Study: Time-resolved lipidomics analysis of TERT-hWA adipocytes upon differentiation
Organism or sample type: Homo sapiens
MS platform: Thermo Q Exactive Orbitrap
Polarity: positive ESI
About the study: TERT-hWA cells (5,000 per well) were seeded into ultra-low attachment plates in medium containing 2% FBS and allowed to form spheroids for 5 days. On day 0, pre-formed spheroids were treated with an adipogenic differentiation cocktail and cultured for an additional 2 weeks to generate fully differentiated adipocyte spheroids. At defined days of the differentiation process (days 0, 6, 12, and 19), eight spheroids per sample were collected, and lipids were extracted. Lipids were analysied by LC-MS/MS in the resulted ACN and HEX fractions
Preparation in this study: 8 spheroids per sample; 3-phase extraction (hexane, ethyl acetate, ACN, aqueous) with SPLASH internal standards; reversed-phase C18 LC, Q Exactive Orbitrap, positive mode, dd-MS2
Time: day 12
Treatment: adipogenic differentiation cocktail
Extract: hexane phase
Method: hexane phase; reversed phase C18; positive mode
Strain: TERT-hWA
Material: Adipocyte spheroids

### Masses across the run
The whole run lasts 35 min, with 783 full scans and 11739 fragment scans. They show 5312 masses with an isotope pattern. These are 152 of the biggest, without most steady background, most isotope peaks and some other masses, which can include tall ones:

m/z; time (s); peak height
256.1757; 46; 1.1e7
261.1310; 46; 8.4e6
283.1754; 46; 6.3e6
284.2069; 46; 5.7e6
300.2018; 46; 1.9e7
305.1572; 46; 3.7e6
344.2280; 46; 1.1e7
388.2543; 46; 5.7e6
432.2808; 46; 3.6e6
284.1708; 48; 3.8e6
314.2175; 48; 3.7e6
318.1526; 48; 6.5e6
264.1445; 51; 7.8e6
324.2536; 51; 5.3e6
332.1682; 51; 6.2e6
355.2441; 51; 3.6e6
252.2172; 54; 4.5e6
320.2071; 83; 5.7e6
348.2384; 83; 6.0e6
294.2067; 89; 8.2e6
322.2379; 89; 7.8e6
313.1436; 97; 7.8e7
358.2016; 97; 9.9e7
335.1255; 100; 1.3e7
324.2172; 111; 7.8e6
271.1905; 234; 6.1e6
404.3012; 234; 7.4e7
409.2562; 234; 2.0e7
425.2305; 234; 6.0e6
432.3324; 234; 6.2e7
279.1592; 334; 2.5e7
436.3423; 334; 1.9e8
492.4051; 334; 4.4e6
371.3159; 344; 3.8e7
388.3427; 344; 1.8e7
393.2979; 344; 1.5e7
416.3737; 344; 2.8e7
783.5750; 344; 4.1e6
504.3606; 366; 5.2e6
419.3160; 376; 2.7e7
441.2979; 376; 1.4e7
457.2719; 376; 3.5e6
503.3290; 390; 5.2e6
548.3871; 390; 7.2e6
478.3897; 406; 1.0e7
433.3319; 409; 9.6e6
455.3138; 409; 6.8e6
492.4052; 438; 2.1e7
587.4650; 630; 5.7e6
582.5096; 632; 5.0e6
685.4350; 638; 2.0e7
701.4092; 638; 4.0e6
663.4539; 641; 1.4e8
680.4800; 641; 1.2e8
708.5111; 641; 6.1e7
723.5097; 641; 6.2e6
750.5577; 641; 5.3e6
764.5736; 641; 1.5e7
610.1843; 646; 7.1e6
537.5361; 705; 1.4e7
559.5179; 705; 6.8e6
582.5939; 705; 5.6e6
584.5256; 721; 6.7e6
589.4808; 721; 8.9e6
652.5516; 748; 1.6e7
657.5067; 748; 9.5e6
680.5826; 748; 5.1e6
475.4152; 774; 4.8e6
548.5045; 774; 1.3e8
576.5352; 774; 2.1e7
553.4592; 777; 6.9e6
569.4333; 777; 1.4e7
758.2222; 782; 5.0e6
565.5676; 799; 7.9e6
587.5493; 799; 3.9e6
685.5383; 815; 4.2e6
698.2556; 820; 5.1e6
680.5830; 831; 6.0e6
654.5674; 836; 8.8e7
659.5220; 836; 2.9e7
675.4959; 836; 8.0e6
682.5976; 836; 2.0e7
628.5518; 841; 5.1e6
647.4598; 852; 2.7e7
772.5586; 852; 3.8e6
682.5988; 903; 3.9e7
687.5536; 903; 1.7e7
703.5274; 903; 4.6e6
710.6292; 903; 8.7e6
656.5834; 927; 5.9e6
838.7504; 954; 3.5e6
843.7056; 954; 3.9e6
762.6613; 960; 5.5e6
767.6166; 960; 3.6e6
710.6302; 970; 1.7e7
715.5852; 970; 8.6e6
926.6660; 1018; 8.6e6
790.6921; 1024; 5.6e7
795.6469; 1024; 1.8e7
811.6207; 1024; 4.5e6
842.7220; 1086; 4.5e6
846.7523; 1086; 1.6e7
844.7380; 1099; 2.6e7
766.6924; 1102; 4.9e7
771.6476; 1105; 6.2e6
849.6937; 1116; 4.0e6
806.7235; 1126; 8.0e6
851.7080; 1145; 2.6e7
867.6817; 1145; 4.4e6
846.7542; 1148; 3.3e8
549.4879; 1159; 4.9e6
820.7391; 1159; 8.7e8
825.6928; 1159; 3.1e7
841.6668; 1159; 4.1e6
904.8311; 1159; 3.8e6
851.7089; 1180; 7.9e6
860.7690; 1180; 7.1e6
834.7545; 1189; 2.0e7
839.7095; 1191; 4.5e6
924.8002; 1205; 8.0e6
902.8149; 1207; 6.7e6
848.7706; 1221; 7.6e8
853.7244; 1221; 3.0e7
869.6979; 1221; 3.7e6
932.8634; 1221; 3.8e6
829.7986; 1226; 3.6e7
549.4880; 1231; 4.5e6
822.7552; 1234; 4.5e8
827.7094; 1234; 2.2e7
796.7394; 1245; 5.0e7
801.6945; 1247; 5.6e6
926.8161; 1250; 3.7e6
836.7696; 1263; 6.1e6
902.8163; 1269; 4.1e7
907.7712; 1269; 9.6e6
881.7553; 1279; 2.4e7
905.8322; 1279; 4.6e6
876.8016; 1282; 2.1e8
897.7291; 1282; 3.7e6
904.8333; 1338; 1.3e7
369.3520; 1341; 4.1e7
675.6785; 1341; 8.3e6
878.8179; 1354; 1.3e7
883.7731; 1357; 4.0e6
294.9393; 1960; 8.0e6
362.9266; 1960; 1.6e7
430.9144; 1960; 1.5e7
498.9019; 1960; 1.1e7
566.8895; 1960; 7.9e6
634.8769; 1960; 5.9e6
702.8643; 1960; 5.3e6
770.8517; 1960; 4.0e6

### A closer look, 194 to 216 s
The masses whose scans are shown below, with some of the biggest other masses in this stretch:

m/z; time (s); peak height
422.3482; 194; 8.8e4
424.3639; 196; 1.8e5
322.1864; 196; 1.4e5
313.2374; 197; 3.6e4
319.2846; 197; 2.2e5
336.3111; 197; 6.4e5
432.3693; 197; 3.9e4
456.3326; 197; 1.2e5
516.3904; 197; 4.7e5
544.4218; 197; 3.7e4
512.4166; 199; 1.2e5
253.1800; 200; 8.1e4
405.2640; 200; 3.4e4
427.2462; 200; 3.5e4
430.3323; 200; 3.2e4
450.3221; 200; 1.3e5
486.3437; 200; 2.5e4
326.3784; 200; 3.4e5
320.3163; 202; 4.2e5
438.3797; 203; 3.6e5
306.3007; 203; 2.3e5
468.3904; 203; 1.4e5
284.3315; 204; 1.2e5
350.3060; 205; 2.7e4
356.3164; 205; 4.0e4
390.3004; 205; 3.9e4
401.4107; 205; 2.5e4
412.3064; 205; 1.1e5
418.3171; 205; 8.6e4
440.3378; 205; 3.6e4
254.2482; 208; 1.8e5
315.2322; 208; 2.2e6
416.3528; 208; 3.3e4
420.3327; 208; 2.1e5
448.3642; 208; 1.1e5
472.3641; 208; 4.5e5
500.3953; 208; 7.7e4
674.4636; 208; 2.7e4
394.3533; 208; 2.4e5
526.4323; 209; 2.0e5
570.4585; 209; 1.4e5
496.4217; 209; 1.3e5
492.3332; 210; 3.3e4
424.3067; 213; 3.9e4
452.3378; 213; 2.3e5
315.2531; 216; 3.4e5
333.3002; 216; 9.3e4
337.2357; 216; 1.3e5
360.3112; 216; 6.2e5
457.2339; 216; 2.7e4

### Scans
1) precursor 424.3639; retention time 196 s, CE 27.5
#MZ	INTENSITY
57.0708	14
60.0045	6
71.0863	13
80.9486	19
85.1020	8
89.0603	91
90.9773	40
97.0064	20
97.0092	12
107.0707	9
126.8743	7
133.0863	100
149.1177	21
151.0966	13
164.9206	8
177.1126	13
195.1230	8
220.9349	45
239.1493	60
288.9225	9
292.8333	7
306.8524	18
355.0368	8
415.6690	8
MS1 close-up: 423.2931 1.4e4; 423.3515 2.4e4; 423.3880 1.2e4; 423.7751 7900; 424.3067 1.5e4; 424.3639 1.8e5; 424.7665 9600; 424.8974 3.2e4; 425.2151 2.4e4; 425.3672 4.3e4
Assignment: Tentatively Laureth-5, CCCCCCCCCCCCOCCOCCOCCOCCOCCO or a related isomer (C22H46O6, [M+NH4]+). Likely class: Organooxygen compounds.
Peaks:
- m/z 57.0708 C4H9+
- m/z 71.0863 C5H11+
- m/z 85.1020 C6H13+
- m/z 107.0707 C4H11O3+
- m/z 149.1177 C7H17O3+
- m/z 151.0966 C6H15O4+
- m/z 195.1230 C8H19O5+
- m/z 239.1493 C10H23O6+ loss of C12H27N

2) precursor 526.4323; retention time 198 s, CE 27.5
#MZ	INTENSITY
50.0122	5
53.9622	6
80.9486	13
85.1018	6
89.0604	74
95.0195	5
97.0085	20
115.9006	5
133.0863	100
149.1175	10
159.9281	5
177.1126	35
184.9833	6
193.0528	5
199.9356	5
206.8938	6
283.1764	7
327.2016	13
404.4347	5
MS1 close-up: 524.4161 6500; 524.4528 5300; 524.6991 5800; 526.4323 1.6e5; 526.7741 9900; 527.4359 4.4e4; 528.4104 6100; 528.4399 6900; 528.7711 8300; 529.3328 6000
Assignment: Likely formula C27H56O8 ([M+NH4]+, ion C27H60NO8+). Likely class: Organooxygen compounds.
Peaks:
- m/z 85.1018 C6H13+
- m/z 149.1175 C7H17O3+
- m/z 283.1764 C12H27O7+
- m/z 327.2016 C14H31O8+ loss of C13H29N
Ranked candidates for C27H56O8 [M+NH4]+:
- 0.27 CCCCCCCCCCCCCOCCOCCOCCOCCOCCOCCOCCO
- 0.07 CC(C)CCCCCCCCCCOCCOCCOCCOCCOCCOCCOCCO
- 0.04 CCCCCCCCCCCC(C)OCCOCCOCCOCCOCCOCCOCCO (in silico)
- 0.62 not listed

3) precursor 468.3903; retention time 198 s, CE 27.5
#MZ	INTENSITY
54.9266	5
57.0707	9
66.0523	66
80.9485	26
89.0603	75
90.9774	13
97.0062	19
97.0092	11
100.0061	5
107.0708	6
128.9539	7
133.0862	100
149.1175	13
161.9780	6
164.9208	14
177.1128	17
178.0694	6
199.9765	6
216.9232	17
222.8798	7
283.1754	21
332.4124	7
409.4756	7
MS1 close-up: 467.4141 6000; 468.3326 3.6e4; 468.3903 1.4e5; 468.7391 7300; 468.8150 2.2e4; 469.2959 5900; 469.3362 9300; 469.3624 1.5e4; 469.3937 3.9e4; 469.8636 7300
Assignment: Likely formula C24H50O7 ([M+NH4]+, ion C24H54NO7+). Likely class: Organooxygen compounds.
Peaks:
- m/z 57.0707 C4H9+
- m/z 107.0708 C4H11O3+
- m/z 149.1175 C7H17O3+
- m/z 283.1754 C12H27O7+ loss of C12H27N
Ranked candidates for C24H50O7 [M+NH4]+:
- 0.19 Hexaethylene glycol monododecyl ether, CCCCCCCCCCCCOCCOCCOCCOCCOCCOCCO
- 0.81 not listed

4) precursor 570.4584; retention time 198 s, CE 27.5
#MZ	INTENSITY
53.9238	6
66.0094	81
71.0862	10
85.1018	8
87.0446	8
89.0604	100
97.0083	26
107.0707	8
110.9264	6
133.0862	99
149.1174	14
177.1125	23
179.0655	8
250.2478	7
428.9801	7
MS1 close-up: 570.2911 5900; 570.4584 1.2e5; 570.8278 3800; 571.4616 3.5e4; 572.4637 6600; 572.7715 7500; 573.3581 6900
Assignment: Likely formula C29H60O9 ([M+NH4]+, ion C29H64NO9+). Likely class: Organooxygen compounds.
Peaks:
- m/z 66.0094 C4H2O+•
- m/z 71.0862 C5H11+
- m/z 85.1018 C6H13+
- m/z 87.0446 C4H7O2+
- m/z 89.0604 C4H9O2+
- m/z 107.0707 C4H11O3+
- m/z 133.0862 C6H13O3+
- m/z 149.1174 C7H17O3+
- m/z 177.1125 C8H17O4+
Ranked candidates for C29H60O9 [M+NH4]+:
- 0.34 CCCCCCCCCCCCCOCCOCCOCCOCCOCCOCCOCCOCCO
- 0.66 not listed

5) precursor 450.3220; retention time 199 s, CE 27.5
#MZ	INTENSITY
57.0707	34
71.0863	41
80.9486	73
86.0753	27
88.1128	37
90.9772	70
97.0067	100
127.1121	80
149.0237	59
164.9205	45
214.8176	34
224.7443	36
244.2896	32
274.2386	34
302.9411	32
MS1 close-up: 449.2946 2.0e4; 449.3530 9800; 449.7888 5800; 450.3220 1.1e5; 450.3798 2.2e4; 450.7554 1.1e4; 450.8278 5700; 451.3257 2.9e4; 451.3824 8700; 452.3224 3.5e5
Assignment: Best ion formula, uncertain: C26H44NO5+. Some main peaks are unassigned, so the spectrum may be mixed.

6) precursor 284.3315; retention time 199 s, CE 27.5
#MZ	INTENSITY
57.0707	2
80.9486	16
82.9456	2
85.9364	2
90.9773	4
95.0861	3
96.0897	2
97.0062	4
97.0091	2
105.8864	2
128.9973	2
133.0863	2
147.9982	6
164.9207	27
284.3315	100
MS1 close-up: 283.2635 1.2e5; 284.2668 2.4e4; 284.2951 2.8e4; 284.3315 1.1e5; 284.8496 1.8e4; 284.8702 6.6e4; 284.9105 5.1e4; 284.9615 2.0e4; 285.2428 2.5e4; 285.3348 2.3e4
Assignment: Small ions: 57.0707 C4H9+. Formula: undetermined. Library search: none. The spectrum may be mixed.

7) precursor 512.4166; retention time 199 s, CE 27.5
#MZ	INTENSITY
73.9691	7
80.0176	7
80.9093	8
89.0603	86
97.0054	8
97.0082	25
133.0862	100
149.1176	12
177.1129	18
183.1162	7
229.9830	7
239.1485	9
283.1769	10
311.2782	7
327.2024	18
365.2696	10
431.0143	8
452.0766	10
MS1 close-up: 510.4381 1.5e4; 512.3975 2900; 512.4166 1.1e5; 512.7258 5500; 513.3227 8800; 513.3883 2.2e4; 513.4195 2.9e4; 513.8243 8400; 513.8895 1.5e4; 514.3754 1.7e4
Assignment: Likely formula C26H54O8 ([M+NH4]+, ion C26H58NO8+). A better scan would help confirm this.
Peaks:
- m/z 89.0603 C4H9O2+
- m/z 133.0862 C6H13O3+
- m/z 149.1176 C7H17O3+
- m/z 177.1129 C8H17O4+
- m/z 283.1769 C12H27O7+
- m/z 327.2024 C14H31O8+ loss of C12H27N
Ranked candidates for C26H54O8 [M+NH4]+:
- 0.25 Dodecylheptaglycol, CCCCCCCCCCCCOCCOCCOCCOCCOCCOCCOCCO
- 0.07 CCCCCCOCCOCCOCCOCCOCCOCCOCCOCCCCCC
- 0.06 CCCCCCCOCCOCCOCCOCCOCCOCCOCCOCCCCC
- 0.62 not listed

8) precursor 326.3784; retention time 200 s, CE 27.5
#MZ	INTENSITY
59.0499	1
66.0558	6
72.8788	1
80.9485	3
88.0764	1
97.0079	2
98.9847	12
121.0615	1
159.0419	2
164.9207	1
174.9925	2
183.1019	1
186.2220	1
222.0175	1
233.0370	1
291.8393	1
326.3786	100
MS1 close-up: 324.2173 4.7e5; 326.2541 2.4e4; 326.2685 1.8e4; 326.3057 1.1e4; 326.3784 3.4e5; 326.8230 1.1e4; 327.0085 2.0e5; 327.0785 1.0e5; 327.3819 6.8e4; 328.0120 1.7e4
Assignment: Small ions: 88.0764 C4H10NO+, 59.0499 C3H7O+. Formula: undetermined. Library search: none.

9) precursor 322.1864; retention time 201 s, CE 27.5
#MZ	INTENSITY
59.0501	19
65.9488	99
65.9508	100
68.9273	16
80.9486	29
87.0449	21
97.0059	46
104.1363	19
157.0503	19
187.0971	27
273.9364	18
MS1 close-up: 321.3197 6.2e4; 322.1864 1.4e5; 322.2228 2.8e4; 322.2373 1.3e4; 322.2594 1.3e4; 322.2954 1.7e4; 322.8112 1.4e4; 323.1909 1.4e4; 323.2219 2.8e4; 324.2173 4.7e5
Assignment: Small ions: 87.0449 C4H7O2+, 59.0501 C3H7O+. Formula: undetermined. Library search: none.

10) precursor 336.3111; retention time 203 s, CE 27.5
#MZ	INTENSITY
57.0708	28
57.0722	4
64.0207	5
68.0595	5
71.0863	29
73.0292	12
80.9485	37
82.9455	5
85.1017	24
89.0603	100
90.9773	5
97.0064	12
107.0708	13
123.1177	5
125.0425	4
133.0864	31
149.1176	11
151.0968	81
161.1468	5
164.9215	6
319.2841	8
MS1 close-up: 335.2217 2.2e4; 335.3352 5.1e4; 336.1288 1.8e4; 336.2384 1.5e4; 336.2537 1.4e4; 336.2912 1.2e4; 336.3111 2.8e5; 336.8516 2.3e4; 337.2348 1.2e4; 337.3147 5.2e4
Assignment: Likely Triethylene Glycol Monododecyl Ether, CCCCCCCCCCCCOCCOCCOCCO or a close isomer (C18H38O4, [M+NH4]+). Likely class: Organooxygen compounds.
Peaks:
- m/z 57.0708 C4H9+
- m/z 71.0863 C5H11+
- m/z 73.0292 C3H5O2+
- m/z 85.1017 C6H13+
- m/z 107.0708 C4H11O3+
- m/z 123.1177 C9H15+
- m/z 149.1176 C7H17O3+ loss of C11H25NO
- m/z 151.0968 C6H15O4+ loss of C12H27N

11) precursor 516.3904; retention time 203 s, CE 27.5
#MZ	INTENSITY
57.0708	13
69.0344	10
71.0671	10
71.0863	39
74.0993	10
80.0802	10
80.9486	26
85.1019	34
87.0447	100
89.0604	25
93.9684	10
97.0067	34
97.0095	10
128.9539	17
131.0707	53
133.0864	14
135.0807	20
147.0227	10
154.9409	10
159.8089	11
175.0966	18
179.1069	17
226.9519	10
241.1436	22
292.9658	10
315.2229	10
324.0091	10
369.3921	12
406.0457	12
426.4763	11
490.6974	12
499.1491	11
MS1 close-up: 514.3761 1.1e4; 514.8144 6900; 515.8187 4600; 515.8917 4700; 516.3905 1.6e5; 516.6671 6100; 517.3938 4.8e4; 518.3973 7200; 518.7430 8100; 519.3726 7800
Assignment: Best ion formula, uncertain: C28H54NO7+.
Peaks:
- m/z 57.0708 C4H9+
- m/z 69.0344 C4H5O+
- m/z 71.0863 C5H11+
- m/z 85.1019 C6H13+
- m/z 87.0447 C4H7O2+
- m/z 131.0707 C6H11O3+
- m/z 135.0807 C9H11O+
- m/z 175.0966 C8H15O4+
- m/z 179.1069 C11H15O2+
- m/z 241.1436 C13H21O4+

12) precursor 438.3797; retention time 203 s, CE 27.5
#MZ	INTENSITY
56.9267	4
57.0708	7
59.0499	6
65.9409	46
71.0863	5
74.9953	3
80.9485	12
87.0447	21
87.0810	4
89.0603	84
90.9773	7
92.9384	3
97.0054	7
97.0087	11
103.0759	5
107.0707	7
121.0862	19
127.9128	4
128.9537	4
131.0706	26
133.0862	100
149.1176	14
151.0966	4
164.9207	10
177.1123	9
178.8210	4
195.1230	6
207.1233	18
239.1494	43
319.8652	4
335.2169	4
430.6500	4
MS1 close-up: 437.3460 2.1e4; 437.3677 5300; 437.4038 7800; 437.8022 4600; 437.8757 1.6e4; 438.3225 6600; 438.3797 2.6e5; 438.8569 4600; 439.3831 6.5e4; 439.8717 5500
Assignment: Likely formula C23H48O6 ([M+NH4]+, ion C23H52NO6+). Likely class: Organooxygen compounds.
Peaks:
- m/z 57.0708 C4H9+
- m/z 59.0499 C3H7O+
- m/z 71.0863 C5H11+
- m/z 87.0447 C4H7O2+
- m/z 87.0810 C5H11O+
- m/z 103.0759 C5H11O2+
- m/z 107.0707 C4H11O3+
- m/z 121.0862 C5H13O3+
- m/z 131.0706 C6H11O3+
- m/z 149.1176 C7H17O3+
- m/z 195.1230 C8H19O5+
- m/z 207.1233 C9H19O5+
- m/z 239.1494 C10H23O6+ loss of C13H29N
Ranked candidates for C23H48O6 [M+NH4]+:
- 0.14 2-[2-[2-[2-(2-tridecoxyethoxy)ethoxy]ethoxy]ethoxy]ethanol, CCCCCCCCCCCCCOCCOCCOCCOCCOCCO
- 0.08 CCCCCCCCCCCC(C)OCCOCCOCCOCCOCCO (in silico)
- 0.78 not listed

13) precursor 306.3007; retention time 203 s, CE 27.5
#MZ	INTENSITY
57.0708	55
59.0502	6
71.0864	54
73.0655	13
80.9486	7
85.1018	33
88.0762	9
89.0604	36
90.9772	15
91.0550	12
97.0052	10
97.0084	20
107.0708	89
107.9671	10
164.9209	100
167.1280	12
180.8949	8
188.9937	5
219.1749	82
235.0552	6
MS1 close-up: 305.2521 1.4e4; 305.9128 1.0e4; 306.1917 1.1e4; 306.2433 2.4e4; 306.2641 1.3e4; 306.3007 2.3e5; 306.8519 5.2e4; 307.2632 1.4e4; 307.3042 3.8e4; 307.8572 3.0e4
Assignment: Likely formula C17H36O3 ([M+NH4]+, ion C17H40NO3+).
Peaks:
- m/z 57.0708 C4H9+
- m/z 59.0502 C3H7O+
- m/z 71.0864 C5H11+
- m/z 73.0655 C4H9O+
- m/z 85.1018 C6H13+
- m/z 107.0708 C4H11O3+ loss of C13H29N
Ranked candidates for C17H36O3 [M+NH4]+:
- 0.22 2-(2-tridecoxyethoxy)ethanol, CCCCCCCCCCCCCOCCOCCO
- 0.04 2-[2-(11-methyldodecoxy)ethoxy]ethanol, CC(C)CCCCCCCCCCOCCOCCO
- 0.74 not listed

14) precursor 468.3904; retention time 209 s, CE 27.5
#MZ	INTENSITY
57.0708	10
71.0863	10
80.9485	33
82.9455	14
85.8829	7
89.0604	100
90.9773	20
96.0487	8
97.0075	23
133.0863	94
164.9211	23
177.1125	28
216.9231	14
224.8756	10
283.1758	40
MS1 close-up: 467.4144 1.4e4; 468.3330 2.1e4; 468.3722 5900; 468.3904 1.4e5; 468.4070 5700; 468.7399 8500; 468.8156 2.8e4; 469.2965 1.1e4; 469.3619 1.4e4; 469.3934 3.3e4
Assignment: Likely formula C24H50O7 ([M+NH4]+, ion C24H54NO7+). Likely class: Organooxygen compounds.
Peaks:
- m/z 57.0708 C4H9+
- m/z 71.0863 C5H11+
- m/z 283.1758 C12H27O7+ loss of C12H27N
Ranked candidates for C24H50O7 [M+NH4]+:
- 0.19 Hexaethylene glycol monododecyl ether, CCCCCCCCCCCCOCCOCCOCCOCCOCCOCCO
- 0.81 not listed

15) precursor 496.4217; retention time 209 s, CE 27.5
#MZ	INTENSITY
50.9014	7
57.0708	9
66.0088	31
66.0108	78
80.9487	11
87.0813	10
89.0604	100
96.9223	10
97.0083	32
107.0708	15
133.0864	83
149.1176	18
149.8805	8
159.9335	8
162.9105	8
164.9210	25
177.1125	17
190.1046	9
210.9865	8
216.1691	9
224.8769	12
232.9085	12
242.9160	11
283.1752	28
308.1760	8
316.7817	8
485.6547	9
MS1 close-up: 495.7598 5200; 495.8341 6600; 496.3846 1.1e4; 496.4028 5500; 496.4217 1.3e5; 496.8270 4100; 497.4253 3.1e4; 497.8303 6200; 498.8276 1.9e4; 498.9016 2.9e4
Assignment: Likely formula C26H54O7 ([M+NH4]+, ion C26H58NO7+).
Peaks:
- m/z 57.0708 C4H9+
- m/z 66.0108 C4H2O+•
- m/z 87.0813 C5H11O+
- m/z 107.0708 C4H11O3+
- m/z 149.1176 C7H17O3+
- m/z 283.1752 C12H27O7+

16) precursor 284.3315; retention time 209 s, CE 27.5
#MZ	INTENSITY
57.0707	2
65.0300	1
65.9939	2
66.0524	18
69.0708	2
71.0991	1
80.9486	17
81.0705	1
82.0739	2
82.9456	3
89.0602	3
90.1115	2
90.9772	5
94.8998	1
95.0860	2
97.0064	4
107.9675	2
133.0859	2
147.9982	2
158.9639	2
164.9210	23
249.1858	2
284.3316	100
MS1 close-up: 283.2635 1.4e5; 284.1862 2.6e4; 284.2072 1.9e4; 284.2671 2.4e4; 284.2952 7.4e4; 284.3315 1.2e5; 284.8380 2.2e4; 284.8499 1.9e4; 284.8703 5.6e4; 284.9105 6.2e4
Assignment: Small ions: 81.0705 C6H9+, 69.0708 C5H9+, 57.0707 C4H9+. Formula: undetermined. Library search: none. The spectrum may be mixed.

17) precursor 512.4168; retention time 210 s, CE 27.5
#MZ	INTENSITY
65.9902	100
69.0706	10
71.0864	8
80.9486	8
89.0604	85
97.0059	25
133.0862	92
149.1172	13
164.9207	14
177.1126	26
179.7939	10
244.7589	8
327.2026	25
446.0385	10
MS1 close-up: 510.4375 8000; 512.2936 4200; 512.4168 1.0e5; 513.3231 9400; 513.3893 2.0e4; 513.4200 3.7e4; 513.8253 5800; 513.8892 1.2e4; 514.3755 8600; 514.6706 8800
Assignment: Best ion formula, uncertain: C26H58NO8+. Likely class: Organooxygen compounds.
Peaks:
- m/z 69.0706 C5H9+
- m/z 71.0864 C5H11+
- m/z 89.0604 C4H9O2+
- m/z 133.0862 C6H13O3+
- m/z 149.1172 C7H17O3+
- m/z 177.1126 C8H17O4+
- m/z 327.2026 C14H31O8+ loss of C12H27N

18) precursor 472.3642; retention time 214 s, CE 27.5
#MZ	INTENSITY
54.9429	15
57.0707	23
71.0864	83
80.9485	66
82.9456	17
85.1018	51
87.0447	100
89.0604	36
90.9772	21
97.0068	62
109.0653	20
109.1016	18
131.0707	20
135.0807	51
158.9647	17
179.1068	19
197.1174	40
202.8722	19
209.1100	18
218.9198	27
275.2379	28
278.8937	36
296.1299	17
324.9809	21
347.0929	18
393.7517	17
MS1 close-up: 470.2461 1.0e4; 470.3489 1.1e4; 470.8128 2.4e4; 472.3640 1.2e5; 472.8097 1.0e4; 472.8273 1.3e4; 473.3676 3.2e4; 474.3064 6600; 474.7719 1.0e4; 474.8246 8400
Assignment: Best ion formula, uncertain: C26H50NO6+. The call may need more than this one scan.
Peaks:
- m/z 57.0707 C4H9+
- m/z 71.0864 C5H11+
- m/z 85.1018 C6H13+
- m/z 87.0447 C4H7O2+
- m/z 109.0653 C7H9O+
- m/z 109.1016 C8H13+
- m/z 131.0707 C6H11O3+
- m/z 135.0807 C9H11O+
- m/z 179.1068 C11H15O2+
- m/z 197.1174 C11H17O3+

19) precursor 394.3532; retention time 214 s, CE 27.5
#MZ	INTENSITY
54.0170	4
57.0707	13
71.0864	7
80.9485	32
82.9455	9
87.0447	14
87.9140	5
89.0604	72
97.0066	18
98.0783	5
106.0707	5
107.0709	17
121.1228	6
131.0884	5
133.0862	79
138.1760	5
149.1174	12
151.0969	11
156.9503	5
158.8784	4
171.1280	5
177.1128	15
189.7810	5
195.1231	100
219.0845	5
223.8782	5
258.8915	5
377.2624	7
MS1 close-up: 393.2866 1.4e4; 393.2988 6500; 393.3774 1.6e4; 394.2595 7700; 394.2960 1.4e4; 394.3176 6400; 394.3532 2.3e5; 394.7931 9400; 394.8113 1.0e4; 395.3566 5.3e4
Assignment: Likely formula C21H44O5 ([M+NH4]+, ion C21H48NO5+). Likely class: Organooxygen compounds.
Peaks:
- m/z 57.0707 C4H9+
- m/z 71.0864 C5H11+
- m/z 87.0447 C4H7O2+
- m/z 107.0709 C4H11O3+
- m/z 149.1174 C7H17O3+
- m/z 151.0969 C6H15O4+
- m/z 195.1231 C8H19O5+ loss of C13H29N
Ranked candidates for C21H44O5 [M+NH4]+:
- 0.23 2-[2-[2-(2-tridecoxyethoxy)ethoxy]ethoxy]ethanol, CCCCCCCCCCCCCOCCOCCOCCOCCO
- 0.04 CCCCCCCCCCCC(C)OCCOCCOCCOCCO (in silico)
- 0.73 not listed

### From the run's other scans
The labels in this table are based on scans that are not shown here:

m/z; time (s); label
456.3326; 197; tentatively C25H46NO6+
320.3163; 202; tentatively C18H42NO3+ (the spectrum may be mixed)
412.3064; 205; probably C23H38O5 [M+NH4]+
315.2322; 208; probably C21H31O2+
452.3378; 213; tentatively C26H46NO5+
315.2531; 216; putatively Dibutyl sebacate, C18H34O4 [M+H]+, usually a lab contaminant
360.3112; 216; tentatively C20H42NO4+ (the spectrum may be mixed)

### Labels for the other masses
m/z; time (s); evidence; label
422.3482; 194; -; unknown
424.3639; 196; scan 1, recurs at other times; tentatively Laureth-5 or an isomer, C22H46O6 [M+NH4]+, usually a lab contaminant (perhaps background, or a peak's tail)
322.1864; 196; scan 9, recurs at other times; unknown (perhaps background, or a peak's tail)
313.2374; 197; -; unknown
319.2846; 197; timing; probably [M+H]+ of the molecule that gives 336.3111 (likely Triethylene Glycol Monododecyl Ether or an isomer), usually a lab contaminant
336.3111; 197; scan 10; likely Triethylene Glycol Monododecyl Ether or an isomer, C18H38O4 [M+NH4]+, usually a lab contaminant
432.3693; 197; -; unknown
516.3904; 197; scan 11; tentatively C28H54NO7+, in a PEG-type series, so probably a contaminant
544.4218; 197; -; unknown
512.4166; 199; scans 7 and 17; probably C26H54O8 [M+NH4]+
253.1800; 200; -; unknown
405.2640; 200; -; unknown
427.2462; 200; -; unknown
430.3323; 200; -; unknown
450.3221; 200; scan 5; tentatively C26H44NO5+ (the spectrum may be mixed)
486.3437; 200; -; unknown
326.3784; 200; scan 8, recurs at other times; unknown (perhaps background, or a peak's tail)
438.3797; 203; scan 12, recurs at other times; probably C23H48O6 [M+NH4]+ (perhaps background, or a peak's tail)
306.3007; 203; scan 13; probably C17H36O3 [M+NH4]+
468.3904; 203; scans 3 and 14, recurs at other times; probably C24H50O7 [M+NH4]+ (perhaps background, or a peak's tail)
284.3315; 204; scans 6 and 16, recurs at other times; unknown (perhaps background, or a peak's tail)
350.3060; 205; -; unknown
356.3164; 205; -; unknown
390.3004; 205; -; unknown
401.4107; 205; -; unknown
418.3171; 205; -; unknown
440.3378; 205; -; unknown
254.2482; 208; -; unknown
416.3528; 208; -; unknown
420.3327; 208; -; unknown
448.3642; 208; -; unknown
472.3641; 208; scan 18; tentatively C26H50NO6+, in a PEG-type series, so probably a contaminant
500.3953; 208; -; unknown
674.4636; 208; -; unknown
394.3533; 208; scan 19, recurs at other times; probably C21H44O5 [M+NH4]+ (perhaps background, or a peak's tail)
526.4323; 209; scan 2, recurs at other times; probably C27H56O8 [M+NH4]+ (perhaps background, or a peak's tail)
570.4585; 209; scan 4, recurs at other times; probably C29H60O9 [M+NH4]+ (perhaps background, or a peak's tail)
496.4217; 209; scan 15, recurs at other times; probably C26H54O7 [M+NH4]+ (perhaps background, or a peak's tail)
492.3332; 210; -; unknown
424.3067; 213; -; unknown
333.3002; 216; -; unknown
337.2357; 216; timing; probably [M+Na]+ of the molecule that gives 315.2531 (putatively Dibutyl sebacate), usually a lab contaminant
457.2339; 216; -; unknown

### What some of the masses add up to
- At 197 s, 2 masses probably come from one molecule, likely Triethylene Glycol Monododecyl Ether or an isomer (C18H38O4), usually a lab contaminant: 336.3111 [M+NH4]+ and 319.2846 [M+H]+.
- At 216 s, 2 masses probably come from one molecule, putatively Dibutyl sebacate (C18H34O4), usually a lab contaminant: 315.2531 [M+H]+ and 337.2357 [M+Na]+.